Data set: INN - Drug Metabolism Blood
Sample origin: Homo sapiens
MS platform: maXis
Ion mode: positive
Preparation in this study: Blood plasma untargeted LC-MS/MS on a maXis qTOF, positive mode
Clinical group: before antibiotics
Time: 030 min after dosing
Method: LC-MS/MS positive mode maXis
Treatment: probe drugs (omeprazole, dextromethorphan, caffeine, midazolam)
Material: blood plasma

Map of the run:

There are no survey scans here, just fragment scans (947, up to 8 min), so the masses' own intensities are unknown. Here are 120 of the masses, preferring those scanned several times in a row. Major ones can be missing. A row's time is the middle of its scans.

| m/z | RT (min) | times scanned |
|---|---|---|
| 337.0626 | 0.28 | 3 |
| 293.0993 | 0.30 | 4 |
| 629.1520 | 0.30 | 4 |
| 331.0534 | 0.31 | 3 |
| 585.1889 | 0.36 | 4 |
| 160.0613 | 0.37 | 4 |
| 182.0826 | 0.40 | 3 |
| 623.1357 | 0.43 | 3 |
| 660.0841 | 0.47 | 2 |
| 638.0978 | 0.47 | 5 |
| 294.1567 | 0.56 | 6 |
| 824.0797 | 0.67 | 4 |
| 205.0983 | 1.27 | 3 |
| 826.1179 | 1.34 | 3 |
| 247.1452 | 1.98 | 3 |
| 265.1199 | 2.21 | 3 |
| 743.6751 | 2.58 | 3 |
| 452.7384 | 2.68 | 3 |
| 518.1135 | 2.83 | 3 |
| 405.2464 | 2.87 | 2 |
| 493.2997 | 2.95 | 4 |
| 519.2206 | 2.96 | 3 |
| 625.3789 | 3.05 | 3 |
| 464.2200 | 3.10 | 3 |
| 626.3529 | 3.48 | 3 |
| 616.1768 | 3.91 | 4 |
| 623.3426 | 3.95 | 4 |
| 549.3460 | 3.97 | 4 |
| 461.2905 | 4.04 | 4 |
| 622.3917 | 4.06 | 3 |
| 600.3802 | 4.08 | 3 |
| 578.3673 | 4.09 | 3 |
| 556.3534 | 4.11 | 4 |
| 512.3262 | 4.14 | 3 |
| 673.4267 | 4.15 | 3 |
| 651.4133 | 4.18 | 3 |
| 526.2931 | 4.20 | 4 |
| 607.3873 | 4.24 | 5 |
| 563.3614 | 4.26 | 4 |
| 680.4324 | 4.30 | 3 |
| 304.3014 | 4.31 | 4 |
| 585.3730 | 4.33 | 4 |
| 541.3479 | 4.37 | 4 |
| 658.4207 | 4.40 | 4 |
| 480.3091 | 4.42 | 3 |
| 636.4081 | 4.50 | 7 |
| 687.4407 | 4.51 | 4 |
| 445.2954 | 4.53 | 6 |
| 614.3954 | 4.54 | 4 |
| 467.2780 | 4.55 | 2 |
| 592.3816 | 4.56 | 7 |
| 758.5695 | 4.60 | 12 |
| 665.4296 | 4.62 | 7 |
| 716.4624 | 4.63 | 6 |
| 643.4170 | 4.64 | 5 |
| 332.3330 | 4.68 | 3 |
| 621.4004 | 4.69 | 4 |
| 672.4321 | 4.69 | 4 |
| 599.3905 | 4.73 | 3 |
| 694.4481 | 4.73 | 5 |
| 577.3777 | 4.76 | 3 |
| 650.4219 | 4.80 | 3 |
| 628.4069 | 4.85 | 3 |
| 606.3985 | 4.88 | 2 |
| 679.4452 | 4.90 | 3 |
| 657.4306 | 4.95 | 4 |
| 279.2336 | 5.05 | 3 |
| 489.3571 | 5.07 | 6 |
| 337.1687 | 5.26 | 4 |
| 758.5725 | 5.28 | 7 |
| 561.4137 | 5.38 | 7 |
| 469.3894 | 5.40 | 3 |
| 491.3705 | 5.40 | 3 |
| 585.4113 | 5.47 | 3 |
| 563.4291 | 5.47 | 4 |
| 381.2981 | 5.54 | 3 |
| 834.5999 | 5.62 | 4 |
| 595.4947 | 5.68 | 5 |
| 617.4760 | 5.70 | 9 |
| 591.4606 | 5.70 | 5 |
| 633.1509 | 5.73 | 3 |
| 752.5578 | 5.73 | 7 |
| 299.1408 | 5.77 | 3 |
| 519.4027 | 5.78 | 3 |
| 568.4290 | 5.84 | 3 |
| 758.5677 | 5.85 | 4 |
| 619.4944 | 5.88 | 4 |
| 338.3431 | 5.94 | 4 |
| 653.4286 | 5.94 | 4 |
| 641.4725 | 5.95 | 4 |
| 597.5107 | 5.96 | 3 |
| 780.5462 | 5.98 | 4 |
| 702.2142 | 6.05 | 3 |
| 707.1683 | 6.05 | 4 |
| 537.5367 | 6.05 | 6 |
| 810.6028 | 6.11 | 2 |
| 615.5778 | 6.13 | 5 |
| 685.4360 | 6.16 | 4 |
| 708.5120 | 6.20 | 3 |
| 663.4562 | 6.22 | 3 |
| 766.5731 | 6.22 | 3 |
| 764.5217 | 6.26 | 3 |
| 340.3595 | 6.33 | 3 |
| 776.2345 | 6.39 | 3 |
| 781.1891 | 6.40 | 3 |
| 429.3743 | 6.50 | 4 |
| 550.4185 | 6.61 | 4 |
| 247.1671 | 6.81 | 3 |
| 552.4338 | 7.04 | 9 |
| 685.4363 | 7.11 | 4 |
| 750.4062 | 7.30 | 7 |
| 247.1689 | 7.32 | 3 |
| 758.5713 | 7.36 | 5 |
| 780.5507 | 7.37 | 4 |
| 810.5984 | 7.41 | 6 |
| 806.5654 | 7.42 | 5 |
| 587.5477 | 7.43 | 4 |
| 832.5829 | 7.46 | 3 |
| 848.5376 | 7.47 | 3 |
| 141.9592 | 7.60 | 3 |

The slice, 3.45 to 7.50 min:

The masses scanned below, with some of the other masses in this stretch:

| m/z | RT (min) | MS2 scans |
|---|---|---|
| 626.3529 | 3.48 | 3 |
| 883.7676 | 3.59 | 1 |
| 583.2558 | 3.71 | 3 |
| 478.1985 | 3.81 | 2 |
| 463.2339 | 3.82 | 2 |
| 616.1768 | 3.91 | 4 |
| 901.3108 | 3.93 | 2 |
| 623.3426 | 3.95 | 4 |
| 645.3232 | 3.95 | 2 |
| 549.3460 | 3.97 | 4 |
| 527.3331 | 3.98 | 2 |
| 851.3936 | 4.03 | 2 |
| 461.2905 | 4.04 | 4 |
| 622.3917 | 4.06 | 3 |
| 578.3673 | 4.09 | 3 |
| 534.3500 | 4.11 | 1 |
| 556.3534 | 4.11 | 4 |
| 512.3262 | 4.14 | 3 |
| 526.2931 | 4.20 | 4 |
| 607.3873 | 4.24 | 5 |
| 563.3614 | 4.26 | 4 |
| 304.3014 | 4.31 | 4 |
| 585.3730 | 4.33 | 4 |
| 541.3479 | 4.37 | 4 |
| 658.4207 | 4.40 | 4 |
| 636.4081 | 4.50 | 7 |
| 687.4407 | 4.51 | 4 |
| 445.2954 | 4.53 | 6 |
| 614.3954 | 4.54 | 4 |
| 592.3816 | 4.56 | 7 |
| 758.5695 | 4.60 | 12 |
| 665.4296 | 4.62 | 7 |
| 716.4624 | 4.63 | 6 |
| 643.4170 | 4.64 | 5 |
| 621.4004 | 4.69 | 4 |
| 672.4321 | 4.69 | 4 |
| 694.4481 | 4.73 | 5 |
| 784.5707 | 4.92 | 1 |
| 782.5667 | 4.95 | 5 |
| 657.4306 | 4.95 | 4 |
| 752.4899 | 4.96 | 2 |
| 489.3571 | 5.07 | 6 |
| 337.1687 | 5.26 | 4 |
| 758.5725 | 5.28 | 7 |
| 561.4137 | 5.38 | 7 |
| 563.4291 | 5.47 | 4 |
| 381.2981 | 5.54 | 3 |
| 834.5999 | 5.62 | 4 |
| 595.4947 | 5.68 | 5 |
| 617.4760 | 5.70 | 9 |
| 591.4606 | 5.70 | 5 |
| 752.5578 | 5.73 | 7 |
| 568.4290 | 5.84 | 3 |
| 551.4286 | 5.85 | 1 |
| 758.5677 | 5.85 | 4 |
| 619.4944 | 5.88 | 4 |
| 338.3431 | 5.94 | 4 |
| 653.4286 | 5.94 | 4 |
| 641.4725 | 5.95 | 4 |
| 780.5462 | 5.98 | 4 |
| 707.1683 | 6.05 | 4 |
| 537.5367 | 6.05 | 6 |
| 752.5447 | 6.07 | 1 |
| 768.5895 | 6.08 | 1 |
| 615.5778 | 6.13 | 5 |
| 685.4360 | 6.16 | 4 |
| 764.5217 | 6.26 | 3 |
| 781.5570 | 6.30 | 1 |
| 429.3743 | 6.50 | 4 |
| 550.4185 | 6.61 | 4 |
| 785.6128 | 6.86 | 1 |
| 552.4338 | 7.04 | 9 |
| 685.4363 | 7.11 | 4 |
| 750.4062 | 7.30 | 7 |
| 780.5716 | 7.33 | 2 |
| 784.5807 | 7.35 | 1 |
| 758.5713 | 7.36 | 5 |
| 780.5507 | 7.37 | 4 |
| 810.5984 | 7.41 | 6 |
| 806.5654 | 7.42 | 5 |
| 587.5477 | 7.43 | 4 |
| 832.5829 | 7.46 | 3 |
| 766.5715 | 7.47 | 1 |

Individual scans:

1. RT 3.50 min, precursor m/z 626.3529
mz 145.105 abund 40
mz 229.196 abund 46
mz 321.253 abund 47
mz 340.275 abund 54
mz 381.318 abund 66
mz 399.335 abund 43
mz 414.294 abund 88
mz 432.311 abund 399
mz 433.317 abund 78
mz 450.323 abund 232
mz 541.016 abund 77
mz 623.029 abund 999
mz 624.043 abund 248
Best ion formula, uncertain: C32H52NO11+. Some main peaks are unassigned, so the spectrum may be mixed.

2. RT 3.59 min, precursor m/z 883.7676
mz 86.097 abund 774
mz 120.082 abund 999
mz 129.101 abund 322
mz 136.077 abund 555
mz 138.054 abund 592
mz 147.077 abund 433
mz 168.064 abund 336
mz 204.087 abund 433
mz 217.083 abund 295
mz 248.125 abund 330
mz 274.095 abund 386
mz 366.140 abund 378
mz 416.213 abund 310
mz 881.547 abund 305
By mass alone: 86.097 C5H12N+. Often a marker: 86.097 (leucine or isoleucine immonium); isomers are possible.

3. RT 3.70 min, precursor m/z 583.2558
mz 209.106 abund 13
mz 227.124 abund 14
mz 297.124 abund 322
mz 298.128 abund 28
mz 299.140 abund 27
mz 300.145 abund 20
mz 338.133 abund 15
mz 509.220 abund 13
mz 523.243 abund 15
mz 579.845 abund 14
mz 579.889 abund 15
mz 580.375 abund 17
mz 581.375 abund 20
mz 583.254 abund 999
Ion C33H35N4O6+, likely [M+H]+ of C33H34N4O6; structure open.
Peak formulas, by exact mass: 209.106: C14H13N2+; 227.124: C7H19N2O6+; 297.124: C17H17N2O3+; 300.145: C14H22NO6+; 509.220: C30H29N4O4+ (loss of C3H6O2); 583.254: precursor

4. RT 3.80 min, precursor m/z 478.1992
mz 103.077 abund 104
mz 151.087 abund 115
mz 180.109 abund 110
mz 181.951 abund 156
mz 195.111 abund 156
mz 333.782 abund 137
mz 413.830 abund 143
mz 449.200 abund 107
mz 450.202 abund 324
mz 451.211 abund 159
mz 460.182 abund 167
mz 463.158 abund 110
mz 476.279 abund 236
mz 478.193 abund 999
Losses from the precursor: CO to 450.202.

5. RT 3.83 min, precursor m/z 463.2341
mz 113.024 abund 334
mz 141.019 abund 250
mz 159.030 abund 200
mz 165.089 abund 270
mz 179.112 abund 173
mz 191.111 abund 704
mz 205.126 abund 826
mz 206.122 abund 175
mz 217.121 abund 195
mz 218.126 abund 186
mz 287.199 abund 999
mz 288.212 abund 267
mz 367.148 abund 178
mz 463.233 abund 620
Best ion formula, uncertain: C25H35O8+. A better scan would help confirm this. Some main peaks are unassigned, so the spectrum may be mixed.

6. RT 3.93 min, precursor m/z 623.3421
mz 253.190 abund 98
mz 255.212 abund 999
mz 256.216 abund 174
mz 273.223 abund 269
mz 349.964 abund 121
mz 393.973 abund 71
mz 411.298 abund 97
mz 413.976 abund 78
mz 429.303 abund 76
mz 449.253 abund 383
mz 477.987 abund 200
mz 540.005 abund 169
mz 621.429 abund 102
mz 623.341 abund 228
Best ion formula, uncertain: C33H51O11+.
Peak formulas, by exact mass: 255.212: C19H27+; 273.223: C19H29O+; 411.298: C20H43O8+; 429.303: C27H41O4+; 449.253: C25H37O7+; 623.341: precursor

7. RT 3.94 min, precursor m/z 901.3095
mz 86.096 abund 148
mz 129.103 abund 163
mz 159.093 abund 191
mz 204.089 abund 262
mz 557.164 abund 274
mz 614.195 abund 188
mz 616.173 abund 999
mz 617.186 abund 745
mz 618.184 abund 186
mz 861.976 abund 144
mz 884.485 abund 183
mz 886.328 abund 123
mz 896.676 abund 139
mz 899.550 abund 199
By mass alone: 86.096 C5H12N+.

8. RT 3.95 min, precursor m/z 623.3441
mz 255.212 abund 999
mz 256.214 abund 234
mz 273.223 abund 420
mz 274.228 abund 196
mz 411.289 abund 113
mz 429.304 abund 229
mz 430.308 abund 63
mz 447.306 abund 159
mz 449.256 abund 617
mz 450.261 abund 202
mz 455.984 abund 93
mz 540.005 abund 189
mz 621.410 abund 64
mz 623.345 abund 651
Ion C33H51O11+, likely [M+H]+ of C33H50O11; structure open.
Peak formulas, by exact mass: 255.212: C19H27+; 273.223: C19H29O+; 411.289: C27H39O3+; 429.304: C27H41O4+; 447.306: C27H43O5+; 449.256: C25H37O7+; 623.345: precursor
Ranked candidates for C33H50O11 [M+H]+: CC1C2C(CC3C4CCC5CC(OC6OC(C(=O)O)C(O)C(O)C6O)CCC5(C)C4CCC32C)OC12CCC(C(=O)O)CO2 (in silico): 12%; not listed: 88%

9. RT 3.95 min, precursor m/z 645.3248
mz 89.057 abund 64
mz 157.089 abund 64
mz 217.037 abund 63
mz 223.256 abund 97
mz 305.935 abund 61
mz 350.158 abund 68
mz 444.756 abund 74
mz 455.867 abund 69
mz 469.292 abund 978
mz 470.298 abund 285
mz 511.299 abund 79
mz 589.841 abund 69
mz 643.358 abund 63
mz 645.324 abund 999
Comes out with scan 8, and the two masses fit one molecule, C33H50O11, as [M+H]+ there and [M+Na]+ here. So this ion is probably C33H50NaO11+.
Peak formulas, by exact mass: 469.292: C27H42NaO5+; 511.299: C29H44NaO6+; 645.324: precursor

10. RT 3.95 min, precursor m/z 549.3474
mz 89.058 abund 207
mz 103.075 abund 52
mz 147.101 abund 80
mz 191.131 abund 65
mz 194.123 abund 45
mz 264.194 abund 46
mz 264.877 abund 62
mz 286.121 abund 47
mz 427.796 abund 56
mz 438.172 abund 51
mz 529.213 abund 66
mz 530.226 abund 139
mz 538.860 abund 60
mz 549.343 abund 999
By mass alone: 89.058 C4H9O2+. Often a marker: 89.058 (polyethylene glycol unit); isomers are possible.

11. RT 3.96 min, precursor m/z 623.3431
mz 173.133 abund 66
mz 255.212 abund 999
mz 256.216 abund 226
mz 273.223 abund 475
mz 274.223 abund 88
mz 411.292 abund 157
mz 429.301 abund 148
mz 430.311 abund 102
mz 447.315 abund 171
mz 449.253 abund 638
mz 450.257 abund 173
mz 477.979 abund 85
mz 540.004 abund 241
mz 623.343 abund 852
Ion C33H51O11+, likely [M+H]+ of C33H50O11; structure open.
Peak formulas, by exact mass: 173.133: C13H17+; 255.212: C19H27+; 273.223: C19H29O+; 429.301: C27H41O4+; 447.315: C27H43O5+; 449.253: C25H37O7+; 623.343: precursor
Ranked candidates for C33H50O11 [M+H]+: CC1C2C(CC3C4CCC5CC(OC6OC(C(=O)O)C(O)C(O)C6O)CCC5(C)C4CCC32C)OC12CCC(C(=O)O)CO2 (in silico): 12%; not listed: 88%

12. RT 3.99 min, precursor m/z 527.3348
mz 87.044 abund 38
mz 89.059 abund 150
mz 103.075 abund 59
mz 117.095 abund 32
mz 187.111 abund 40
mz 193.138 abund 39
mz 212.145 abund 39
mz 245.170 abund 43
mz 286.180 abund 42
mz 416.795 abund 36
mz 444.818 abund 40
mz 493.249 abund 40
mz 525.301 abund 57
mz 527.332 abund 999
By mass alone: 89.059 C4H9O2+, 87.044 C4H7O2+. Often a marker: 89.059 (polyethylene glycol unit); isomers are possible.

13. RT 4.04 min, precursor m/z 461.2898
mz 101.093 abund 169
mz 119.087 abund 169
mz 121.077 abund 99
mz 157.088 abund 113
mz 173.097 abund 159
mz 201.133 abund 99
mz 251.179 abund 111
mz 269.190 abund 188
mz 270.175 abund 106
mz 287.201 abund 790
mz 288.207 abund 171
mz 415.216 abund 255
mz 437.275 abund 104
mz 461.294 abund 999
Best ion formula, uncertain: C27H41O6+.
Peak formulas, by exact mass: 119.087: C9H11+; 157.088: C8H13O3+; 173.097: C12H13O+; 251.179: C19H23+; 269.190: C19H25O+; 287.201: C19H27O2+; 461.294: precursor

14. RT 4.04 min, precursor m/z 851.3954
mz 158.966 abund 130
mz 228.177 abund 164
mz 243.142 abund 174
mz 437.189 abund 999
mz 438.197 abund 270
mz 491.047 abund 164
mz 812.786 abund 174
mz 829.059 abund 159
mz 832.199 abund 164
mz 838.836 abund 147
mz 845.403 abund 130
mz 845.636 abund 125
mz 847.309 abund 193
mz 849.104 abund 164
Best ion formula, uncertain: C48H60NaO12+. A better scan would help confirm this. Some main peaks are unassigned, so the spectrum may be mixed.

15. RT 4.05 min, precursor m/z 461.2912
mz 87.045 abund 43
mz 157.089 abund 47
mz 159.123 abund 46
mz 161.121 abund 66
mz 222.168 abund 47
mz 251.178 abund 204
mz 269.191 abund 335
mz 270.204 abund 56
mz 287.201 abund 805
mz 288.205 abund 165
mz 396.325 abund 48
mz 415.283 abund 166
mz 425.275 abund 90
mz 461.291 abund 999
Best ion formula, uncertain: C27H41O6+.
Peak formulas, by exact mass: 87.045: C4H7O2+; 251.178: C19H23+; 269.191: C19H25O+; 287.201: C19H27O2+; 415.283: C26H39O4+ (loss of CH2O2); 461.291: precursor

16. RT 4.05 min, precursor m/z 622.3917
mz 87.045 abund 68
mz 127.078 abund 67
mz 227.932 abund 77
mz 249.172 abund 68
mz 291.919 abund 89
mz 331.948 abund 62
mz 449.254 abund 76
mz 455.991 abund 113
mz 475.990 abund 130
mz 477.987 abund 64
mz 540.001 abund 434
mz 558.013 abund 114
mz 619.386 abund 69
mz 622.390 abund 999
By mass alone: 87.045 C4H7O2+.

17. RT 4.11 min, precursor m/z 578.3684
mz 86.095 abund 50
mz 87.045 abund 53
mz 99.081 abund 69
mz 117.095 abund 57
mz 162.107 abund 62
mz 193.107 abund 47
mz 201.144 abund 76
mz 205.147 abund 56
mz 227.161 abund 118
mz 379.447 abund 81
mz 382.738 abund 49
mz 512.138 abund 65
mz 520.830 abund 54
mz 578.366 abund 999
By mass alone: 87.045 C4H7O2+, 86.095 C5H12N+. Often a marker: 86.095 (leucine or isoleucine immonium); isomers are possible.

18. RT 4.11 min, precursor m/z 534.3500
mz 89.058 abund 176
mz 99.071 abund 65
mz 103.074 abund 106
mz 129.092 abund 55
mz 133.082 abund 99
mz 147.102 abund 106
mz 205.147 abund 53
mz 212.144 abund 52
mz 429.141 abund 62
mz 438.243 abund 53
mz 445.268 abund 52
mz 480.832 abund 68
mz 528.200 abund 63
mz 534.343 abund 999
Best ion formula, uncertain: C23H52NO12+.

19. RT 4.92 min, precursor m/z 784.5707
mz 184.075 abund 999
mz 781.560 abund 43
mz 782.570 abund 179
Tentatively arachidonoyl monothiophosphatidylcholine, CCCCCC=CCC=CCC=CCC=CCCCC(=O)SC(COCCCCCCCCCCCCCCCC)COP(=O)(O)OCC[N+](C)(C)C or a related isomer (C44H83NO6PS, [M]+).

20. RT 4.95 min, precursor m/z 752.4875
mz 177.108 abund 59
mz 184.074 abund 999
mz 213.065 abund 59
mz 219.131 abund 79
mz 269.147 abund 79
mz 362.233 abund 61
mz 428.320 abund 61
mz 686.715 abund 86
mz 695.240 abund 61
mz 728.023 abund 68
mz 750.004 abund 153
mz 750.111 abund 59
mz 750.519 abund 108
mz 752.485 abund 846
A weak lead: PS O-35:6, C41H70NO9P, [M+H]+.
Peak formulas, by exact mass: 213.065: C10H14O3P+; 362.233: C21H32NO4+; 752.485: precursor

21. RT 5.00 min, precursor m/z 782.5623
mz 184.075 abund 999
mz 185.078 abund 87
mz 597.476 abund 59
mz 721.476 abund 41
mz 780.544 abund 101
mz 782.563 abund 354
Best ion formula, uncertain: C44H81NO8P+. Class: Glycerophospholipids.

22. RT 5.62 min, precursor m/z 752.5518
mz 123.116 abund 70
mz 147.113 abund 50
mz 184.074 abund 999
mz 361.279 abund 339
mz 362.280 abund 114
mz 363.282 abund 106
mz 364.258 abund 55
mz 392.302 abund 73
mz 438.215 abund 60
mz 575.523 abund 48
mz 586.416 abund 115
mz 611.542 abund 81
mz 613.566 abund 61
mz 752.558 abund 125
Best ion formula, uncertain: C43H79NO7P+. A better scan would help confirm this.
Peak formulas, by exact mass: 123.116: C9H15+; 362.280: C19H41NO3P+; 364.258: C18H39NO4P+; 611.542: C41H71O3+; 752.558: precursor

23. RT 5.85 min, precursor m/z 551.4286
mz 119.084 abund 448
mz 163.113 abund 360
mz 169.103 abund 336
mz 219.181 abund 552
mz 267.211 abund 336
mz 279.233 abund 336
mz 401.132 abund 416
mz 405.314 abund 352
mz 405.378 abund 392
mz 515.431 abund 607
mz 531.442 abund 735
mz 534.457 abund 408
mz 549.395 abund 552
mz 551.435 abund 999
Best ion formula, uncertain: C40H55O+. A better scan would help confirm this.

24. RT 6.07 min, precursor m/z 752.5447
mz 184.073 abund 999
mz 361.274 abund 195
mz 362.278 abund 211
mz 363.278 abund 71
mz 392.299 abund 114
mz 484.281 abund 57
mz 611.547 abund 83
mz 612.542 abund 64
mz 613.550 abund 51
Ranked ion formulas (unconfirmed): C39H79NO10P+ 0.26; C46H74NO7+ 0.09.

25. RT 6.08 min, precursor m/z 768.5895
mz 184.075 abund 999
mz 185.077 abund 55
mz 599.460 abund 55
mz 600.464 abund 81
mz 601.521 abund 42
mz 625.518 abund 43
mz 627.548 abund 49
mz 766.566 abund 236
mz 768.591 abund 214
Best ion formula, uncertain: C44H83NO7P+. Class: Glycerophospholipids.
Peak formulas, by exact mass: 601.521: C39H69O4+; 627.548: C38H76O4P+; 768.591: precursor

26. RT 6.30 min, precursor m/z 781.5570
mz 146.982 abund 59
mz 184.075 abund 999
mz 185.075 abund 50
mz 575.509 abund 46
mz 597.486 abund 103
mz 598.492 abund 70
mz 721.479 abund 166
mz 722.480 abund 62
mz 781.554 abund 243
Best ion formula, uncertain: C44H79NO8P+. What was isolated is the M+1 isotope of that ion.

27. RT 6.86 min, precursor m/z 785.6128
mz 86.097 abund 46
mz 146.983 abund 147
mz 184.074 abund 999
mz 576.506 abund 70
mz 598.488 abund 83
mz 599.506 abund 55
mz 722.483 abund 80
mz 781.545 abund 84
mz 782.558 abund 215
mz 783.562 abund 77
A weak lead: PC O-36:4, C44H82NO7P, [M+NH4]+.
Peak formulas, by exact mass: 86.097: C5H12N+; 146.983: C4H4O4P+; 598.488: C31H69NO7P+

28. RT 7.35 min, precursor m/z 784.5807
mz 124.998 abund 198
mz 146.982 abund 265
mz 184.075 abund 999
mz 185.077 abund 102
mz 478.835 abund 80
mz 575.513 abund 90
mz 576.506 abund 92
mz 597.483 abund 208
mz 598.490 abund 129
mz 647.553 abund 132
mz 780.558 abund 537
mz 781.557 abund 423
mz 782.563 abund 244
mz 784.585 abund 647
Ion C44H83NO8P+, likely [M+H]+ of C44H82NO8P; structure open.
Peak formulas, by exact mass: 124.998: C2H6O4P+; 146.982: C4H4O4P+; 576.506: C33H71NO4P+; 597.483: C32H70O7P+; 598.490: C35H69NO4P+; 784.585: precursor

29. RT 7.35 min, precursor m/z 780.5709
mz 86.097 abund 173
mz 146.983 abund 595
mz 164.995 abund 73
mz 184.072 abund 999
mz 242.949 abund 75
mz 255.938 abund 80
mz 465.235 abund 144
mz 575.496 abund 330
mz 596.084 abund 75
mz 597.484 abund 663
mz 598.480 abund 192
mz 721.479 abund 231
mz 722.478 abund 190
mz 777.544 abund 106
Best ion formula, uncertain: C43H84KNO6P+. Another ion of the same compound would help confirm this.
Peak formulas, by exact mass: 86.097: C5H12N+

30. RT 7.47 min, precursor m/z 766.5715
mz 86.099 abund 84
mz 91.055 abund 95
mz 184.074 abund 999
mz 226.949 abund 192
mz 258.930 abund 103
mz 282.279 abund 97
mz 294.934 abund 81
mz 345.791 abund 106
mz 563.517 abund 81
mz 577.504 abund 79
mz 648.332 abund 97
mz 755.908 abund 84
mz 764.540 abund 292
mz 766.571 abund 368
Lipid: PC O-36:5 (C44H80NO7P, [M+H]+).
Peak formulas, by exact mass: 91.055: C7H7+; 282.279: C18H36NO+; 766.571: precursor

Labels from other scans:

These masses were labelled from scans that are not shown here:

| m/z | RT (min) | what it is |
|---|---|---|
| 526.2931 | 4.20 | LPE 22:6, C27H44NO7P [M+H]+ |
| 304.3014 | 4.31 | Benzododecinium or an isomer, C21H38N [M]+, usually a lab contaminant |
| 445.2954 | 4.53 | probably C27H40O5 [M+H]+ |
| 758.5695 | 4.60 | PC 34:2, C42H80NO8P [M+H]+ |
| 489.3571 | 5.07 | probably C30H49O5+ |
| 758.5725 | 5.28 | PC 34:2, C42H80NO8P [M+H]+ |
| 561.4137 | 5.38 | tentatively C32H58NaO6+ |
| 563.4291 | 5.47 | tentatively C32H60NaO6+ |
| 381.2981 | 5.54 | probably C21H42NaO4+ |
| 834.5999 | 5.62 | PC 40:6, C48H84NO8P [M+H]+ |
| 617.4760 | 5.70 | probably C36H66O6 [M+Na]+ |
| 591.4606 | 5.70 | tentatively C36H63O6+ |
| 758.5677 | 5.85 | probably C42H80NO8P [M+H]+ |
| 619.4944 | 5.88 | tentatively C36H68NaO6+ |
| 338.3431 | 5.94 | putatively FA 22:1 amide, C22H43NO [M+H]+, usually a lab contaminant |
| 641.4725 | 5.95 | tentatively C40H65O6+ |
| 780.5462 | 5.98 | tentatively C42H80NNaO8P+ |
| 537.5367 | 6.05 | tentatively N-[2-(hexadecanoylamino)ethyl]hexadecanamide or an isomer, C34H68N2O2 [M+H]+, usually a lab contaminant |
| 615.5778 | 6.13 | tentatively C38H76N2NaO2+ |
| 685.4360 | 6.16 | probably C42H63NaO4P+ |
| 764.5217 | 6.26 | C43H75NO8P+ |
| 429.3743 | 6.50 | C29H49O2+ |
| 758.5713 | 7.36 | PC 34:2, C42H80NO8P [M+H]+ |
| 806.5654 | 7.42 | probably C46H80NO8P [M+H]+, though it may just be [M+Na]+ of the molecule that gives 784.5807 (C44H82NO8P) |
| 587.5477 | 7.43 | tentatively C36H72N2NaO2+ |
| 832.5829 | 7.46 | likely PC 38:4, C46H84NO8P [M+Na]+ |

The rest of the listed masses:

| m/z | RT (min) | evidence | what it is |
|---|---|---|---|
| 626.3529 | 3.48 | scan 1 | tentatively C32H52NO11+ (the spectrum may be mixed) |
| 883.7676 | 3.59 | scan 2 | no label |
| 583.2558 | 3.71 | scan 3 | probably C33H34N4O6 [M+H]+ |
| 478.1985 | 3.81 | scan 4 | no label |
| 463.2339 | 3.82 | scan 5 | tentatively C25H35O8+ (the spectrum may be mixed) |
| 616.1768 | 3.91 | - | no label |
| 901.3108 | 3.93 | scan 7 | no label |
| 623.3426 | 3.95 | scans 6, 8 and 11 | probably C33H50O11 [M+H]+ |
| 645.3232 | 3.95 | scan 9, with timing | probably [M+Na]+ of the molecule that gives 623.3426 (C33H50O11) |
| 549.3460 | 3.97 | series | likely an ethoxylated polymer, in a series with steps of C2H4O |
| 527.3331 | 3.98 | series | likely an ethoxylated polymer, in a series with steps of C2H4O |
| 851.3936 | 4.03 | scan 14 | tentatively C48H60NaO12+ (the spectrum may be mixed) |
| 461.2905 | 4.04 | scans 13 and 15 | tentatively C27H41O6+ |
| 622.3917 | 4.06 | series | likely an ethoxylated polymer, in a series with steps of C2H4O |
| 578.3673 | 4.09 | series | likely an ethoxylated polymer, in a series with steps of C2H4O |
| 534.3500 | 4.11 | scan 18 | tentatively C23H52NO12+ |
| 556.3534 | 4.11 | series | likely an ethoxylated polymer, in a series with steps of C2H4O |
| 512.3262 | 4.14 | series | likely an ethoxylated polymer, in a series with steps of C2H4O |
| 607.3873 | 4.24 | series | likely an ethoxylated polymer, in a series with steps of C2H4O |
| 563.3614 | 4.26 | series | likely an ethoxylated polymer, in a series with steps of C2H4O |
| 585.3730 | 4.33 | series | likely an ethoxylated polymer, in a series with steps of C2H4O |
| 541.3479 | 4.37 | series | likely an ethoxylated polymer, in a series with steps of C2H4O |
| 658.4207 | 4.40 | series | likely an ethoxylated polymer, in a series with steps of C2H4O |
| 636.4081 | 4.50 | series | likely an ethoxylated polymer, in a series with steps of C2H4O |
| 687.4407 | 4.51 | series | likely an ethoxylated polymer, in a series with steps of C2H4O |
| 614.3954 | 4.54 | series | likely an ethoxylated polymer, in a series with steps of C2H4O |
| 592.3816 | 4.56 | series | likely an ethoxylated polymer, in a series with steps of C2H4O |
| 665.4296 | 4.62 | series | likely an ethoxylated polymer, in a series with steps of C2H4O |
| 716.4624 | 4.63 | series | likely an ethoxylated polymer, in a series with steps of C2H4O |
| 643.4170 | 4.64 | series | likely an ethoxylated polymer, in a series with steps of C2H4O |
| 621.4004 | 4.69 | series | likely an ethoxylated polymer, in a series with steps of C2H4O |
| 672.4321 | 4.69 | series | likely an ethoxylated polymer, in a series with steps of C2H4O |
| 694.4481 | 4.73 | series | likely an ethoxylated polymer, in a series with steps of C2H4O |
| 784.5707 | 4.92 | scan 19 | tentatively arachidonoyl monothiophosphatidylcholine or an isomer, C44H83NO6PS [M]+ |
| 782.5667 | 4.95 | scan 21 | tentatively C44H81NO8P+ |
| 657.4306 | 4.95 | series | likely an ethoxylated polymer, in a series with steps of C2H4O |
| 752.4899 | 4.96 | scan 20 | tentatively PS O-35:6, C41H70NO9P [M+H]+ |
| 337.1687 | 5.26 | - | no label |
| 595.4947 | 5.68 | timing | probably [M+H]+ of the molecule that gives 617.4760 (C36H66O6) |
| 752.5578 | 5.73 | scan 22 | tentatively C43H79NO7P+ |
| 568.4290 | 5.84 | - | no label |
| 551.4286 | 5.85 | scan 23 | tentatively C40H55O+ |
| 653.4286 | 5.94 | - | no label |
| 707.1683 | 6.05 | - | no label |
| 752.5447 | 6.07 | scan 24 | no label |
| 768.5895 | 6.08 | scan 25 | tentatively C44H83NO7P+ |
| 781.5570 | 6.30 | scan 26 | perhaps an isotope peak of C44H79NO8P+ |
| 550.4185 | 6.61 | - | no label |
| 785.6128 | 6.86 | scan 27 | tentatively PC O-36:4, C44H82NO7P [M+NH4]+ |
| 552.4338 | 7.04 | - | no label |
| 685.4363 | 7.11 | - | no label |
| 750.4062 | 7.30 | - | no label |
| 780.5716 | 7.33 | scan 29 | tentatively C43H84KNO6P+ |
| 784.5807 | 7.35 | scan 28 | probably C44H82NO8P [M+H]+ |
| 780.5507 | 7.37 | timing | probably [M+Na]+ of the molecule that gives 758.5713 (PC 34:2) |
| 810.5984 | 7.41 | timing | probably [M+H]+ of the molecule that gives 832.5829 (likely PC 38:4) |
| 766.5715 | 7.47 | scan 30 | PC O-36:5, C44H80NO7P [M+H]+ |

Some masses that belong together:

- At 3.95 min, 2 masses probably come from one molecule, C33H50O11: 623.3426 [M+H]+ and 645.3232 [M+Na]+.
- At 5.70 min, 2 masses probably come from one molecule, C36H66O6: 617.4760 [M+Na]+ and 595.4947 [M+H]+.
- At 7.36 min, 2 masses probably come from one molecule, PC 34:2 (C42H80NO8P): 758.5713 [M+H]+ and 780.5507 [M+Na]+.
- At 7.46 min, 2 masses probably come from one molecule, likely PC 38:4 (C46H84NO8P): 832.5829 [M+Na]+ and 810.5984 [M+H]+.